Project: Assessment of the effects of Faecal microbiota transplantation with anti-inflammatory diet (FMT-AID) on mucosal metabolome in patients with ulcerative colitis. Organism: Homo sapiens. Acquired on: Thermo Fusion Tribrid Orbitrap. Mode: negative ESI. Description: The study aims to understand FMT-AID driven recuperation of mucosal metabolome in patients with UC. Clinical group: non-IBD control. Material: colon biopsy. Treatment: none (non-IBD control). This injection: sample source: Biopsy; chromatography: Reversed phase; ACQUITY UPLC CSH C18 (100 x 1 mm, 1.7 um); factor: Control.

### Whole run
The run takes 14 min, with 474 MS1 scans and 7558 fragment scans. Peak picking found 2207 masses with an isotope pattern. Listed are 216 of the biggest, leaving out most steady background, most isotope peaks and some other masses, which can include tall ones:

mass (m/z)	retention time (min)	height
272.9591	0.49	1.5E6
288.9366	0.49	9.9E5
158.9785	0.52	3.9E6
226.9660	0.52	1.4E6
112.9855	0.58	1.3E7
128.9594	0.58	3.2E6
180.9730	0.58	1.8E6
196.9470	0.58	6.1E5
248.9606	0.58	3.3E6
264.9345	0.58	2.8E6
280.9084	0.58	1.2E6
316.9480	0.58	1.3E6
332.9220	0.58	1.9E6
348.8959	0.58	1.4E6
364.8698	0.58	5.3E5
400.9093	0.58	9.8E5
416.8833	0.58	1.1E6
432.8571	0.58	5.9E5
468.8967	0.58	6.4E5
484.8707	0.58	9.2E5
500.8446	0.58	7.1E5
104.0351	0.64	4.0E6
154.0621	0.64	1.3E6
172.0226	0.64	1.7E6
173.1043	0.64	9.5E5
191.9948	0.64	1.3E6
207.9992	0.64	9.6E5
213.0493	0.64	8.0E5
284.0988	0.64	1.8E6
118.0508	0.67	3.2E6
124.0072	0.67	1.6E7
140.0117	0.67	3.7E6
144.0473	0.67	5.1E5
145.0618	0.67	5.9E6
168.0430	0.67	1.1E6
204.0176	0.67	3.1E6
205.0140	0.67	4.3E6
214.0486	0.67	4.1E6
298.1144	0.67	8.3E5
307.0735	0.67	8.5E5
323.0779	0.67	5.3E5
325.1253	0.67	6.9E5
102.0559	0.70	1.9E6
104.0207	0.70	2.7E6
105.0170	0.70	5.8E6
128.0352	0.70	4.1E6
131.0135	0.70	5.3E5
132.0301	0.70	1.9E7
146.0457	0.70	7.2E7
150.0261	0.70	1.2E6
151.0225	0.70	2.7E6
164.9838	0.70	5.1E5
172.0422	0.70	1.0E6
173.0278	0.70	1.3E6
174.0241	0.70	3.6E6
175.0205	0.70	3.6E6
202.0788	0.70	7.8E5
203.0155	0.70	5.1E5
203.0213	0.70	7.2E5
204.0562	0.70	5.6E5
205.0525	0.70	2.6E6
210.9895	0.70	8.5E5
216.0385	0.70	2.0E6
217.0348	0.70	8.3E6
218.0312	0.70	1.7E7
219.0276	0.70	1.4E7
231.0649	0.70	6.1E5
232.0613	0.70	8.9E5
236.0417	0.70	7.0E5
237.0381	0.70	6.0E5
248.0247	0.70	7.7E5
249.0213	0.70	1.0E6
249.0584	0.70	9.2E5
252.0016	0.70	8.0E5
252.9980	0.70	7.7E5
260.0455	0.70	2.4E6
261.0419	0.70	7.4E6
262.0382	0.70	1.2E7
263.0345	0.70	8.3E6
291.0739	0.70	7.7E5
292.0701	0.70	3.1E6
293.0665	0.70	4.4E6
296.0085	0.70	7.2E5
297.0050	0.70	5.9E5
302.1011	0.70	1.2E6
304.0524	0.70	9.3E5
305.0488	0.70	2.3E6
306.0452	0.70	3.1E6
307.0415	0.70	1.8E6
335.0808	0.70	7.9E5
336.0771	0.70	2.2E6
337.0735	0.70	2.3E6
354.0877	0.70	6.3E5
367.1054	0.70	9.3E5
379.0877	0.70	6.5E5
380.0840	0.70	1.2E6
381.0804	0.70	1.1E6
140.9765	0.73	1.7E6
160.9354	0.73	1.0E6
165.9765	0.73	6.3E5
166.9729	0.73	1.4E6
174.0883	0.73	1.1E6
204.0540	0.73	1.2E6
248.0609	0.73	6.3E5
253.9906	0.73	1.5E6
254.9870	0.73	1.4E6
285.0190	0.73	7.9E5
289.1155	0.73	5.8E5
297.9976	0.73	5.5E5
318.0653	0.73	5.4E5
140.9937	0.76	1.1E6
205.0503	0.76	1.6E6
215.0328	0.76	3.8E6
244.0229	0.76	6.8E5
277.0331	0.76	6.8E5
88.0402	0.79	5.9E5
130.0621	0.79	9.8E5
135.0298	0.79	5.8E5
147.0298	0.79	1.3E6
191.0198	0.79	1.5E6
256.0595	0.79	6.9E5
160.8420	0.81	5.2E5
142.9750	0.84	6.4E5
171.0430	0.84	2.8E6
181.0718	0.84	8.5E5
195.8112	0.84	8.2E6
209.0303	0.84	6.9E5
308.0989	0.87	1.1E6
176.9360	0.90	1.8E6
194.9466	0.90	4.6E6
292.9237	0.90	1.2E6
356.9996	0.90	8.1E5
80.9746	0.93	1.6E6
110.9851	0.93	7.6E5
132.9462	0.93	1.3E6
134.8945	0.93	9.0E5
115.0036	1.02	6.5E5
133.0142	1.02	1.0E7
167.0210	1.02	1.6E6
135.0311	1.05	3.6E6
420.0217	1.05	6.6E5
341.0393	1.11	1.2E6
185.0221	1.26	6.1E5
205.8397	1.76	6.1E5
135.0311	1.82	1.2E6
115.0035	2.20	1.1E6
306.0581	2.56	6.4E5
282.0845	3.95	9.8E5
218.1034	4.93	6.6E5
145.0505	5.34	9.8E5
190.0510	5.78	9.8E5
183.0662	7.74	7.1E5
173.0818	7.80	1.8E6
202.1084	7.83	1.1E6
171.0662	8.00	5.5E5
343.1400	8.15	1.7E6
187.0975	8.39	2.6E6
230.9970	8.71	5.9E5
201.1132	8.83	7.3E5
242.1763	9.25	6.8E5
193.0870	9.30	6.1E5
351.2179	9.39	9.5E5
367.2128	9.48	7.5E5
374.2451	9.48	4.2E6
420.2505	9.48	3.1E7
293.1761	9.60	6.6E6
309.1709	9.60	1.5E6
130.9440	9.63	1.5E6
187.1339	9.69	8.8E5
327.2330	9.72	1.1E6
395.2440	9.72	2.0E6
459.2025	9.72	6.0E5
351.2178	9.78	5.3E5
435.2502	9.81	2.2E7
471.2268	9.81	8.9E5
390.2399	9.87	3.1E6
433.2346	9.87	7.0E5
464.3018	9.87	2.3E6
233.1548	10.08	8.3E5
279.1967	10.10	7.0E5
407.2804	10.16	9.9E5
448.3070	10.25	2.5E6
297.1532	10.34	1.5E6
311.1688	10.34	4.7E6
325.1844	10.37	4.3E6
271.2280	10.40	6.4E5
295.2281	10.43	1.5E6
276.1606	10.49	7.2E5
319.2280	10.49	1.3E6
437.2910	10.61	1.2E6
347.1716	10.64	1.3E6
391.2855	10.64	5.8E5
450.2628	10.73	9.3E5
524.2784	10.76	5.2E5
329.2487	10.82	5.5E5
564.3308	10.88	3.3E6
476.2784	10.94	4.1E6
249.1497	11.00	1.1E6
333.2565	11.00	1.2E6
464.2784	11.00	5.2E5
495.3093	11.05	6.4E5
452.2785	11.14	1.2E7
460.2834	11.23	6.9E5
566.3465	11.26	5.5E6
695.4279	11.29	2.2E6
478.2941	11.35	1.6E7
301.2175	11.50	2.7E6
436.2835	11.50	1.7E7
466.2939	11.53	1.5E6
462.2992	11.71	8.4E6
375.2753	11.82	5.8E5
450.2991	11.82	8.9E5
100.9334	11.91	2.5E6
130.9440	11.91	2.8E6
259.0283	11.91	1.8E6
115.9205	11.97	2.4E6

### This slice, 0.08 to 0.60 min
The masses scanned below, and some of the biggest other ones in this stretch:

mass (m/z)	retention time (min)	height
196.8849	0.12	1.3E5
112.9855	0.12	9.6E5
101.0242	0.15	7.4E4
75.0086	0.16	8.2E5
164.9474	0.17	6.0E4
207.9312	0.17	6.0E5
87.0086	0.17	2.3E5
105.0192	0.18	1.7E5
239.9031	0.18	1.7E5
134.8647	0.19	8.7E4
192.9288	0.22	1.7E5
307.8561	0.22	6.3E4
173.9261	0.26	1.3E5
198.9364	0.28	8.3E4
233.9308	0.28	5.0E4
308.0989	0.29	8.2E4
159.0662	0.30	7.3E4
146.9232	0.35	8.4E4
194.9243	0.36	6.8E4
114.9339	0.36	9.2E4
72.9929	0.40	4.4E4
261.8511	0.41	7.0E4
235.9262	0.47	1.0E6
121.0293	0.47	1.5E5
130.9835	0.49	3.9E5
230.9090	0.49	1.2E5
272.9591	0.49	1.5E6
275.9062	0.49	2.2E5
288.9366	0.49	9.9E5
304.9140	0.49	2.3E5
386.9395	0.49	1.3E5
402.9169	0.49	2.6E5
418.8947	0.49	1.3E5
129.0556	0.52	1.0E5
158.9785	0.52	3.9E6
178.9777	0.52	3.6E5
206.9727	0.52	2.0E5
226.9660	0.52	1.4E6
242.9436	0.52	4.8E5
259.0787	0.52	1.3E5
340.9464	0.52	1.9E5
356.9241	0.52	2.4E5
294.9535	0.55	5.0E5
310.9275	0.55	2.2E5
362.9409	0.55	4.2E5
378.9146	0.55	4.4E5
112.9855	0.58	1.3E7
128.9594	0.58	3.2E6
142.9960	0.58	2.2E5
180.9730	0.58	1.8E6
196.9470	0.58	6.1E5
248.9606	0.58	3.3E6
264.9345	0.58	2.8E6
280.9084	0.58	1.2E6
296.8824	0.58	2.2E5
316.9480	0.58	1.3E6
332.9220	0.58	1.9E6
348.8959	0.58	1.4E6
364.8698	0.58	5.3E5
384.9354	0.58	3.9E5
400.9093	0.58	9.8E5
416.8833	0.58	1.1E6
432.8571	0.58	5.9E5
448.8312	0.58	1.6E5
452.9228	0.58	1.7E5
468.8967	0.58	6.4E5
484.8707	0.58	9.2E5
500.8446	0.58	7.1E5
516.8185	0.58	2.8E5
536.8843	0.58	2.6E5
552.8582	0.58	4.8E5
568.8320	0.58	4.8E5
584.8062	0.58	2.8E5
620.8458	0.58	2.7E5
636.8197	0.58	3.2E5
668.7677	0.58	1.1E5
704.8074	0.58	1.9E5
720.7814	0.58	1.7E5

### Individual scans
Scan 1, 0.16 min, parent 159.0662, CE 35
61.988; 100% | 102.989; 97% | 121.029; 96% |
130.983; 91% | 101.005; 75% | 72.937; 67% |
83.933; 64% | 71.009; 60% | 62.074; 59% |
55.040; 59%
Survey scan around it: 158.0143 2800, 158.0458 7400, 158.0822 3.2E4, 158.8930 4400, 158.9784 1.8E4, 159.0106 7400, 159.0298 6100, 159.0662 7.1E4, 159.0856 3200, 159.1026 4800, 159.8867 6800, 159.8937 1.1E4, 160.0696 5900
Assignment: Ion formula probably C7H11O4-. Much of the strong signal is not assigned to this ion.

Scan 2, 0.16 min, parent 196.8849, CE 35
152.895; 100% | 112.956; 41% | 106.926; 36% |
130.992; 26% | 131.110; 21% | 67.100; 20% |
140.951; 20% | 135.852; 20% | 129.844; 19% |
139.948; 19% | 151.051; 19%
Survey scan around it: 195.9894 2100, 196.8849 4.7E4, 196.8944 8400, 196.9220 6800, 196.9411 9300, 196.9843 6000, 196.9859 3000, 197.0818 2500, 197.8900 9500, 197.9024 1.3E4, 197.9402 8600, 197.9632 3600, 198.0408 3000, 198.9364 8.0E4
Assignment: Reads as inorganic or metal-containing ion. Estimated probability 0.80.

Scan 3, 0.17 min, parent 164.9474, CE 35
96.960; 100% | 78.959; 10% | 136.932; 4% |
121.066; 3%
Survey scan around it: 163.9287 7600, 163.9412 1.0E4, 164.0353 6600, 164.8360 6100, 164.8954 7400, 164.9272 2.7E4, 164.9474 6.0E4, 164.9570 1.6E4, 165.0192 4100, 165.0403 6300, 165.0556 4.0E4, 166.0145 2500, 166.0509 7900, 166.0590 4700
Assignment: Reads as inorganic or metal-containing ion. Estimated probability 0.80. The spectrum may be mixed.

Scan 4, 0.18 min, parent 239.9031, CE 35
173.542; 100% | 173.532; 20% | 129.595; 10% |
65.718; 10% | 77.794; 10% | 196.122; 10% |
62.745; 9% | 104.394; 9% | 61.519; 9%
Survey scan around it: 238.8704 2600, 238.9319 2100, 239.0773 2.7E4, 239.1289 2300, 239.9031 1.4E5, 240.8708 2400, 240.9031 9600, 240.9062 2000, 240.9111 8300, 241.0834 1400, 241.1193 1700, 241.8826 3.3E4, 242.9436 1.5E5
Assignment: Reads as inorganic or metal-containing ion. This scan alone may not settle the call. Estimated probability 0.78.

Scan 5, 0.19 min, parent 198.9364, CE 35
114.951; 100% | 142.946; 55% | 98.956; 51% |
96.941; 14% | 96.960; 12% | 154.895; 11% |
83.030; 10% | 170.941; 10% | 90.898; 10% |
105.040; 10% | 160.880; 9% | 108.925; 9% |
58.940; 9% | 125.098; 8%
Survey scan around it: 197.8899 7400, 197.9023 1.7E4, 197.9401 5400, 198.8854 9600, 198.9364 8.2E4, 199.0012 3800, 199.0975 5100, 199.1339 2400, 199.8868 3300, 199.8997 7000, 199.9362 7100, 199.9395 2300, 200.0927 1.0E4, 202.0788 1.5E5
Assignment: Reads as inorganic or metal-containing ion. Estimated probability 0.80.

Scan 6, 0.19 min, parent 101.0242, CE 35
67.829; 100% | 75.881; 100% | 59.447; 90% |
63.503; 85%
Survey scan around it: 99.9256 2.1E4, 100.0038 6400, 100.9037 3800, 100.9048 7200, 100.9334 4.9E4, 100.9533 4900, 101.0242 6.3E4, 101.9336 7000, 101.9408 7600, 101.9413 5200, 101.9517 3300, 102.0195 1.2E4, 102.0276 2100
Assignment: The ion is C4H5O3-. Possibly formed in the source. Much of the strong signal is not assigned to this ion. The spectrum may be mixed.

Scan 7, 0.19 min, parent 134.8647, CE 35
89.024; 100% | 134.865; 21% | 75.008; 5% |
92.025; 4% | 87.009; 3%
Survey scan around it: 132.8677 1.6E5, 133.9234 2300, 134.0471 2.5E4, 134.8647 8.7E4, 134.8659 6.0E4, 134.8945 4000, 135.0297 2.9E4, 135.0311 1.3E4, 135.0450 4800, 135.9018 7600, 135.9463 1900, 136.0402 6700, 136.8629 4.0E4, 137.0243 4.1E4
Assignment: No formula scored well. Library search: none. The spectrum may be mixed.

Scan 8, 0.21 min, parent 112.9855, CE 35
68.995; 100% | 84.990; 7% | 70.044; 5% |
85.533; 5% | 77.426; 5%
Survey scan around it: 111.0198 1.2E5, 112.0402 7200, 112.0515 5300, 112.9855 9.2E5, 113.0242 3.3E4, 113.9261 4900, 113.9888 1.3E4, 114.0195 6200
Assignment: [M-H]- of C2HF3O2, probably Trifluoroacetic acid, O=C(O)C(F)(F)F. Estimated probability 0.77. Likely class: Carboxylic acids and derivatives.
Structure candidates for C2HF3O2 [M-H]-, most likely first:
Trifluoroacetic acid, O=C(O)C(F)(F)F (77%)
not listed (23%)
Assigned peaks:
68.995 CF3-
84.990 CF3O-

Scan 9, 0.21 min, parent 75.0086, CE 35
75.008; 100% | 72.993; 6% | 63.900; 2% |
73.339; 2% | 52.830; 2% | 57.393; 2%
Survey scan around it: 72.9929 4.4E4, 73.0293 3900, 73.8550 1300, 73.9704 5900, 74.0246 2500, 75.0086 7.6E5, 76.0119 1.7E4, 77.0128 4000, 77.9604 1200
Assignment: The ion is C2H3O3-. This scan alone may not settle the call.

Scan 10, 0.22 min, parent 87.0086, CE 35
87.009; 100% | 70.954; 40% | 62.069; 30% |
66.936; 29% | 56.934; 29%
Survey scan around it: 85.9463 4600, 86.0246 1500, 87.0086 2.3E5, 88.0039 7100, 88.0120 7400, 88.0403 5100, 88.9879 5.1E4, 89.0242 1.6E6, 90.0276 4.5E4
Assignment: The ion is C3H3O3-. Possibly formed in the source. Much of the strong signal is not assigned to this ion.

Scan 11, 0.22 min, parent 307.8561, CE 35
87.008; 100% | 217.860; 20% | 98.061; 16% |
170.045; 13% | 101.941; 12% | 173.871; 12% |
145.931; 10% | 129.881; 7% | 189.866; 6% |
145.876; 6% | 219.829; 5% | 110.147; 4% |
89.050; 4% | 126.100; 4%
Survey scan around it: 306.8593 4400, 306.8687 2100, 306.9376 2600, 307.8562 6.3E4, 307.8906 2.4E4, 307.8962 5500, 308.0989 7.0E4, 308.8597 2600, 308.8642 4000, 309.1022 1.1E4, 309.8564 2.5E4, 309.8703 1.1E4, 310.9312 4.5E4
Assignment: Reads as inorganic or metal-containing ion. Estimated probability 0.80. The spectrum may be mixed.

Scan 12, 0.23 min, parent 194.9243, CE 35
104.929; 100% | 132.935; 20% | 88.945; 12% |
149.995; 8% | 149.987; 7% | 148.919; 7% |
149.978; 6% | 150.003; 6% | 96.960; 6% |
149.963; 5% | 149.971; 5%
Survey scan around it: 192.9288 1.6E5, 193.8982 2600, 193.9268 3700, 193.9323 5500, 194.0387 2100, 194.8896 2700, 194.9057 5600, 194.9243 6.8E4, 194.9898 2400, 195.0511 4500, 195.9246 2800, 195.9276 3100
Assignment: Reads as inorganic or metal-containing ion. Estimated probability 0.80.

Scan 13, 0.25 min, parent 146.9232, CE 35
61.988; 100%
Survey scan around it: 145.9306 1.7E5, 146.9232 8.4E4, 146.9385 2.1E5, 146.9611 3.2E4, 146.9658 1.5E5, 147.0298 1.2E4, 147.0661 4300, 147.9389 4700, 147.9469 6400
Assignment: Reads as inorganic or metal-containing ion. This scan alone may not settle the call. Estimated probability 0.78. The spectrum may be mixed.

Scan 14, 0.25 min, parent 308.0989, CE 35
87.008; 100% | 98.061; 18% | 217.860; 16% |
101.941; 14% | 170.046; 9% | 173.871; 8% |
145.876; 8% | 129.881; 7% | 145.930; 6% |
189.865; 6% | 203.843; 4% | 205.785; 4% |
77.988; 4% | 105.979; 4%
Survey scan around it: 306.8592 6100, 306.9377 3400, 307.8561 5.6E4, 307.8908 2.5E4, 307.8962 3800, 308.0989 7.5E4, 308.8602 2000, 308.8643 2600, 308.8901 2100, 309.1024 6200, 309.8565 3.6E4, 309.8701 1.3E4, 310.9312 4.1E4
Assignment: [M-H]- of C11H19NO9; best candidate, uncertain: N-acetylneuraminate, CC(=O)NC1C(O)CC(O)(C(=O)O)OC1C(O)C(O)CO. Estimated probability 0.57. Likely class: Organooxygen compounds. The spectrum may be mixed.
Structure candidates for C11H19NO9 [M-H]-, most likely first:
N-acetylneuraminate, CC(=O)NC1C(O)CC(O)(C(=O)O)OC1C(O)C(O)CO (57%)
Aceneuramic acid, CC(=O)NC(C(O)CC(=O)C(=O)O)C(O)C(O)C(O)CO (10%)
not listed (33%)
Assigned peaks:
87.008 C3H3O3-
98.061 C5H8NO-
170.046 C7H8NO4-

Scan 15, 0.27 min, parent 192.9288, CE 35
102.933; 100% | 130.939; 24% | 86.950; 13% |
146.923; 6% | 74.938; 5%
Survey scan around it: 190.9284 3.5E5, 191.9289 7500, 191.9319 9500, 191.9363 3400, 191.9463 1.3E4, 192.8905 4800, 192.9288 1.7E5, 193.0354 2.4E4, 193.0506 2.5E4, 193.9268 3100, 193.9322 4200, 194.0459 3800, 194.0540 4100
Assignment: Reads as inorganic or metal-containing ion. Estimated probability 0.80.

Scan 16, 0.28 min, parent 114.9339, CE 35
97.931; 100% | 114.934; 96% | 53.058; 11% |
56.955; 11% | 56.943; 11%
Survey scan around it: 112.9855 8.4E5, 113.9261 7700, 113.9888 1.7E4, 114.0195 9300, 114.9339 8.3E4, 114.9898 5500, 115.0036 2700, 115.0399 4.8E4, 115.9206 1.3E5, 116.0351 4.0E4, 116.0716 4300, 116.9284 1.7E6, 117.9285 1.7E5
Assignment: Reads as inorganic or metal-containing ion. Estimated probability 0.65.

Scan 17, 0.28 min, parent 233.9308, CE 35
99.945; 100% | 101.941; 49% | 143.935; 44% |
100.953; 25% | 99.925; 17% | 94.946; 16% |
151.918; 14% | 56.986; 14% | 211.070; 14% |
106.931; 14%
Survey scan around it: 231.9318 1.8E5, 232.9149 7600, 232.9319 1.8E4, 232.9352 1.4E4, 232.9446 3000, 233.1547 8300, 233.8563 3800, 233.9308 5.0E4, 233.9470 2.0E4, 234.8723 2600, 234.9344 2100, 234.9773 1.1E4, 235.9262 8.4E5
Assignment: Reads as inorganic or metal-containing ion. Estimated probability 0.80.

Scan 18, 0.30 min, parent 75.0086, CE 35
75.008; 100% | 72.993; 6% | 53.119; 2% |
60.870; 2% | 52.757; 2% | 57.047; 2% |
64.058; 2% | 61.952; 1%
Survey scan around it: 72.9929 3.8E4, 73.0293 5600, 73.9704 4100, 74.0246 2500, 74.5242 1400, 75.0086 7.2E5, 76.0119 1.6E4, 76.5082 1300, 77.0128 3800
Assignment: Ion formula probably C2H3O3-.

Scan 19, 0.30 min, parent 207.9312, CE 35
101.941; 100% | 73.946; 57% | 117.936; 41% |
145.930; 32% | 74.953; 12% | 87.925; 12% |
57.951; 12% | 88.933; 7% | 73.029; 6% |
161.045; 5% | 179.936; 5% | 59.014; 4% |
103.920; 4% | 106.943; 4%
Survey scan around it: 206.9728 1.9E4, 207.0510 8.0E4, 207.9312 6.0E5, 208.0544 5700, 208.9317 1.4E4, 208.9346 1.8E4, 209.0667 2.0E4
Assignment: Reads as inorganic or metal-containing ion. Estimated probability 0.80.

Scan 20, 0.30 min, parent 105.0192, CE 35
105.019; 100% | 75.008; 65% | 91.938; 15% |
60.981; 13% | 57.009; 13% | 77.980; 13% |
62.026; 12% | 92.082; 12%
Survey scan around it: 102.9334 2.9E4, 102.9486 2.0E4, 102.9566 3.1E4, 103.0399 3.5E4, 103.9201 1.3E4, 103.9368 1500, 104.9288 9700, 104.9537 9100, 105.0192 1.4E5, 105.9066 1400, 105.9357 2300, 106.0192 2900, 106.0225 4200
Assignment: The ion is C3H5O4-. This scan alone may not settle the call.

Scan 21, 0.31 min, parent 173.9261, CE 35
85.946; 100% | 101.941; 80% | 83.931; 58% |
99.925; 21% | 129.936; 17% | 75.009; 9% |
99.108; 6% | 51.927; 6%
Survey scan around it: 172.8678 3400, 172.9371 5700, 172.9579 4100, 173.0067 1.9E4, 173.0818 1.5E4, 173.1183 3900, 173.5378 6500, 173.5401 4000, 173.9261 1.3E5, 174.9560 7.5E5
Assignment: Reads as inorganic or metal-containing ion. Estimated probability 0.80.

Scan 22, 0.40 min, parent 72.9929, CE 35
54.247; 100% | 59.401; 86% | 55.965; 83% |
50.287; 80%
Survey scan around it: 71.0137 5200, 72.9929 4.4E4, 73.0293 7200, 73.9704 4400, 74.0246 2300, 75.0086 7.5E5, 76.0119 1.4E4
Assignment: Ion formula probably C2HO3-. Possibly formed in the source. Much of the strong signal is not assigned to this ion.

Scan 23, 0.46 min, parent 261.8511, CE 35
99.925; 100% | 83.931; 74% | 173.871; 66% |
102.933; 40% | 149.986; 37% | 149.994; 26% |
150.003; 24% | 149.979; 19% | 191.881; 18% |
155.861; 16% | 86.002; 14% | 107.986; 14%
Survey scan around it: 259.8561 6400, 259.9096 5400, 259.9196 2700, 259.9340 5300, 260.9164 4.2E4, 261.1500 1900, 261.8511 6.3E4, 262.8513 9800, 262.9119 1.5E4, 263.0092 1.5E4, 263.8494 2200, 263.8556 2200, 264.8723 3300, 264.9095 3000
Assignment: Reads as inorganic or metal-containing ion. Estimated probability 0.80.

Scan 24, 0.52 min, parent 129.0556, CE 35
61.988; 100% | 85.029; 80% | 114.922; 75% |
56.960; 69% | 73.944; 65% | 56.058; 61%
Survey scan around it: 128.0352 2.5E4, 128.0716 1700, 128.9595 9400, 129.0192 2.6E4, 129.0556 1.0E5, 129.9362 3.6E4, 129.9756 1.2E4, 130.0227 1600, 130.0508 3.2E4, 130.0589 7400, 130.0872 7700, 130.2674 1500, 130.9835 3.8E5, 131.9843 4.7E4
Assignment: Ion formula probably C6H9O3-. This scan alone may not settle the call. Much of the strong signal is not assigned to this ion.

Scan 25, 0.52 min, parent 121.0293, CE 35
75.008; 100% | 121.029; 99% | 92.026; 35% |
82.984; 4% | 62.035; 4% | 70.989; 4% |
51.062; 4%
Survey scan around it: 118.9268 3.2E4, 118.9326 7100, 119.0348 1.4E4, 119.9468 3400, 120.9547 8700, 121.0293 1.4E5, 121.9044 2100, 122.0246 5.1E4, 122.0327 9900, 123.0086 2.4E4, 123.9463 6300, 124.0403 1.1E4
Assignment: The ion is C7H5O2-. This scan alone may not settle the call.

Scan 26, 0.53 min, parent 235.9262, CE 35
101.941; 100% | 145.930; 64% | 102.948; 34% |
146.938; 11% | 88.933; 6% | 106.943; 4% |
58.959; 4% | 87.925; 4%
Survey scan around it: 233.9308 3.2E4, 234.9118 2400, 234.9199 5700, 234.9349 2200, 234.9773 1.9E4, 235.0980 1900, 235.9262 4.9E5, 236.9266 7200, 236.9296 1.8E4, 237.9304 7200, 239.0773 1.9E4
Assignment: Reads as inorganic or metal-containing ion. Estimated probability 0.80.

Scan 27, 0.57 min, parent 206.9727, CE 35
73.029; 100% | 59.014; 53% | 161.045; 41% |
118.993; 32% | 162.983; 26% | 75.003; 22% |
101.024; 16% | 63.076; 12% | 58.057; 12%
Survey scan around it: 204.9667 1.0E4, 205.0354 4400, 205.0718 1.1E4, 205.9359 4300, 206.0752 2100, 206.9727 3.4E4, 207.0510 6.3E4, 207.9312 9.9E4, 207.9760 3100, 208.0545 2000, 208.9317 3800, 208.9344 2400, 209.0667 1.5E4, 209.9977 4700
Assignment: No formula scored well. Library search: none. The spectrum may be mixed.

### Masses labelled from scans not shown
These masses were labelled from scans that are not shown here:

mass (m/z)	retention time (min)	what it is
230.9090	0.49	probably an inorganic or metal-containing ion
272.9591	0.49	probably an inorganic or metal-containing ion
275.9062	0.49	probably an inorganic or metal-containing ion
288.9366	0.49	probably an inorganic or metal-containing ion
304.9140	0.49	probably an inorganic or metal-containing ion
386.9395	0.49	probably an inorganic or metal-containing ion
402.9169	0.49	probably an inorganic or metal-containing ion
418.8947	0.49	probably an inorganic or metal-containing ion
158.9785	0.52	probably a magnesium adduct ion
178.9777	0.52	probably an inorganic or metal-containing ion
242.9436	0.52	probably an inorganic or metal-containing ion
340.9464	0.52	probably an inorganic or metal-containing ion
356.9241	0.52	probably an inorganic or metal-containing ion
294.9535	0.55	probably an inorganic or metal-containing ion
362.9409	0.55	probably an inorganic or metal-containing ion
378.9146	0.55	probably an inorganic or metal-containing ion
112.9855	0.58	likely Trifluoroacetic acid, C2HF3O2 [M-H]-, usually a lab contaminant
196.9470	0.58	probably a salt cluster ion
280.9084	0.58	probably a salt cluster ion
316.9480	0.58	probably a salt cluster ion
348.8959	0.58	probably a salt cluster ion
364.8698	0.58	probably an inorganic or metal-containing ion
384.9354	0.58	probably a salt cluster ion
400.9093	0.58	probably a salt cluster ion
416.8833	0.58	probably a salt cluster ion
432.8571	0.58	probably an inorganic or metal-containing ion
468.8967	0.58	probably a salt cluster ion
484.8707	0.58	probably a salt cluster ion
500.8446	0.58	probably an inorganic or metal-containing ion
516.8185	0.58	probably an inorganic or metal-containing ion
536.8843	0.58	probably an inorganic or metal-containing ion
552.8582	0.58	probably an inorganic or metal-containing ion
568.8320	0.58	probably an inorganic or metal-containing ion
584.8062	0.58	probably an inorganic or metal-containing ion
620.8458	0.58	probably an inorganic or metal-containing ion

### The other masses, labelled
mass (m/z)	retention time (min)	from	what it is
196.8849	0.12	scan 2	probably an inorganic or metal-containing ion
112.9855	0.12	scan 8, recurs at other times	likely Trifluoroacetic acid, C2HF3O2 [M-H]-, usually a lab contaminant (perhaps background, or a peak's tail)
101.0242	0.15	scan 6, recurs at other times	probably C4H5O3- (the spectrum may be mixed) (perhaps background, or a peak's tail)
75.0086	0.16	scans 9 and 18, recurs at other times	probably C2H3O3- (perhaps background, or a peak's tail)
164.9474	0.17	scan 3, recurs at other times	probably an inorganic or metal-containing ion (perhaps background, or a peak's tail)
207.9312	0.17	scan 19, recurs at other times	probably an inorganic or metal-containing ion (perhaps background, or a peak's tail)
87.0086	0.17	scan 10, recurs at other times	probably C3H3O3- (the spectrum may be mixed) (perhaps background, or a peak's tail)
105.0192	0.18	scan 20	probably C3H5O4-
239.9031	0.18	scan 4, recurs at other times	probably an inorganic or metal-containing ion (perhaps background, or a peak's tail)
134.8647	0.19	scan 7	no label
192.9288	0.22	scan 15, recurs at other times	probably an inorganic or metal-containing ion (perhaps background, or a peak's tail)
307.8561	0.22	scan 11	probably an inorganic or metal-containing ion
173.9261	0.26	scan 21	probably an inorganic or metal-containing ion
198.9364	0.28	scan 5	probably an inorganic or metal-containing ion
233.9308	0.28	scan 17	probably an inorganic or metal-containing ion
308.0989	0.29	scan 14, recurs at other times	tentatively N-acetylneuraminate, C11H19NO9 [M-H]- (the spectrum may be mixed) (perhaps background, or a peak's tail)
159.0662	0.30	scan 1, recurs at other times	tentatively C7H11O4- (the spectrum may be mixed) (perhaps background, or a peak's tail)
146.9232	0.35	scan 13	probably an inorganic or metal-containing ion
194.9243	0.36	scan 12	probably an inorganic or metal-containing ion
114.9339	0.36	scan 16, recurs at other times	probably an inorganic or metal-containing ion (perhaps background, or a peak's tail)
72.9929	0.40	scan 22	tentatively C2HO3- (the spectrum may be mixed)
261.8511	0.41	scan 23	probably an inorganic or metal-containing ion
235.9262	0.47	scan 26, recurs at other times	probably an inorganic or metal-containing ion (perhaps background, or a peak's tail)
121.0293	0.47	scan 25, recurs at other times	probably C7H5O2- (perhaps background, or a peak's tail)
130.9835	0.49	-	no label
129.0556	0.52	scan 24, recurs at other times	tentatively C6H9O3- (the spectrum may be mixed) (perhaps background, or a peak's tail)
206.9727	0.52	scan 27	no label
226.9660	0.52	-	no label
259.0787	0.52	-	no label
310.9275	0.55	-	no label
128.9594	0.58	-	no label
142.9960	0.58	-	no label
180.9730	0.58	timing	probably [M-H+HCOONa]- of the molecule that gives 112.9855 (likely Trifluoroacetic acid), usually a lab contaminant
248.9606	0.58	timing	probably [2M+Na-2H]- of the molecule that gives 112.9855 (likely Trifluoroacetic acid), usually a lab contaminant
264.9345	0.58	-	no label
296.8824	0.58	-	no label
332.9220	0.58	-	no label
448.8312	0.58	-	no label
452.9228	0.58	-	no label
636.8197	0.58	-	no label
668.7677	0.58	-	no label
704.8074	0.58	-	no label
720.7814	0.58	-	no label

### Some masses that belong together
- At 0.58 min, 3 masses probably come from one molecule, likely Trifluoroacetic acid (C2HF3O2), usually a lab contaminant: 112.9855 [M-H]-, 180.9730 [M-H+HCOONa]- and 248.9606 [2M+Na-2H]-.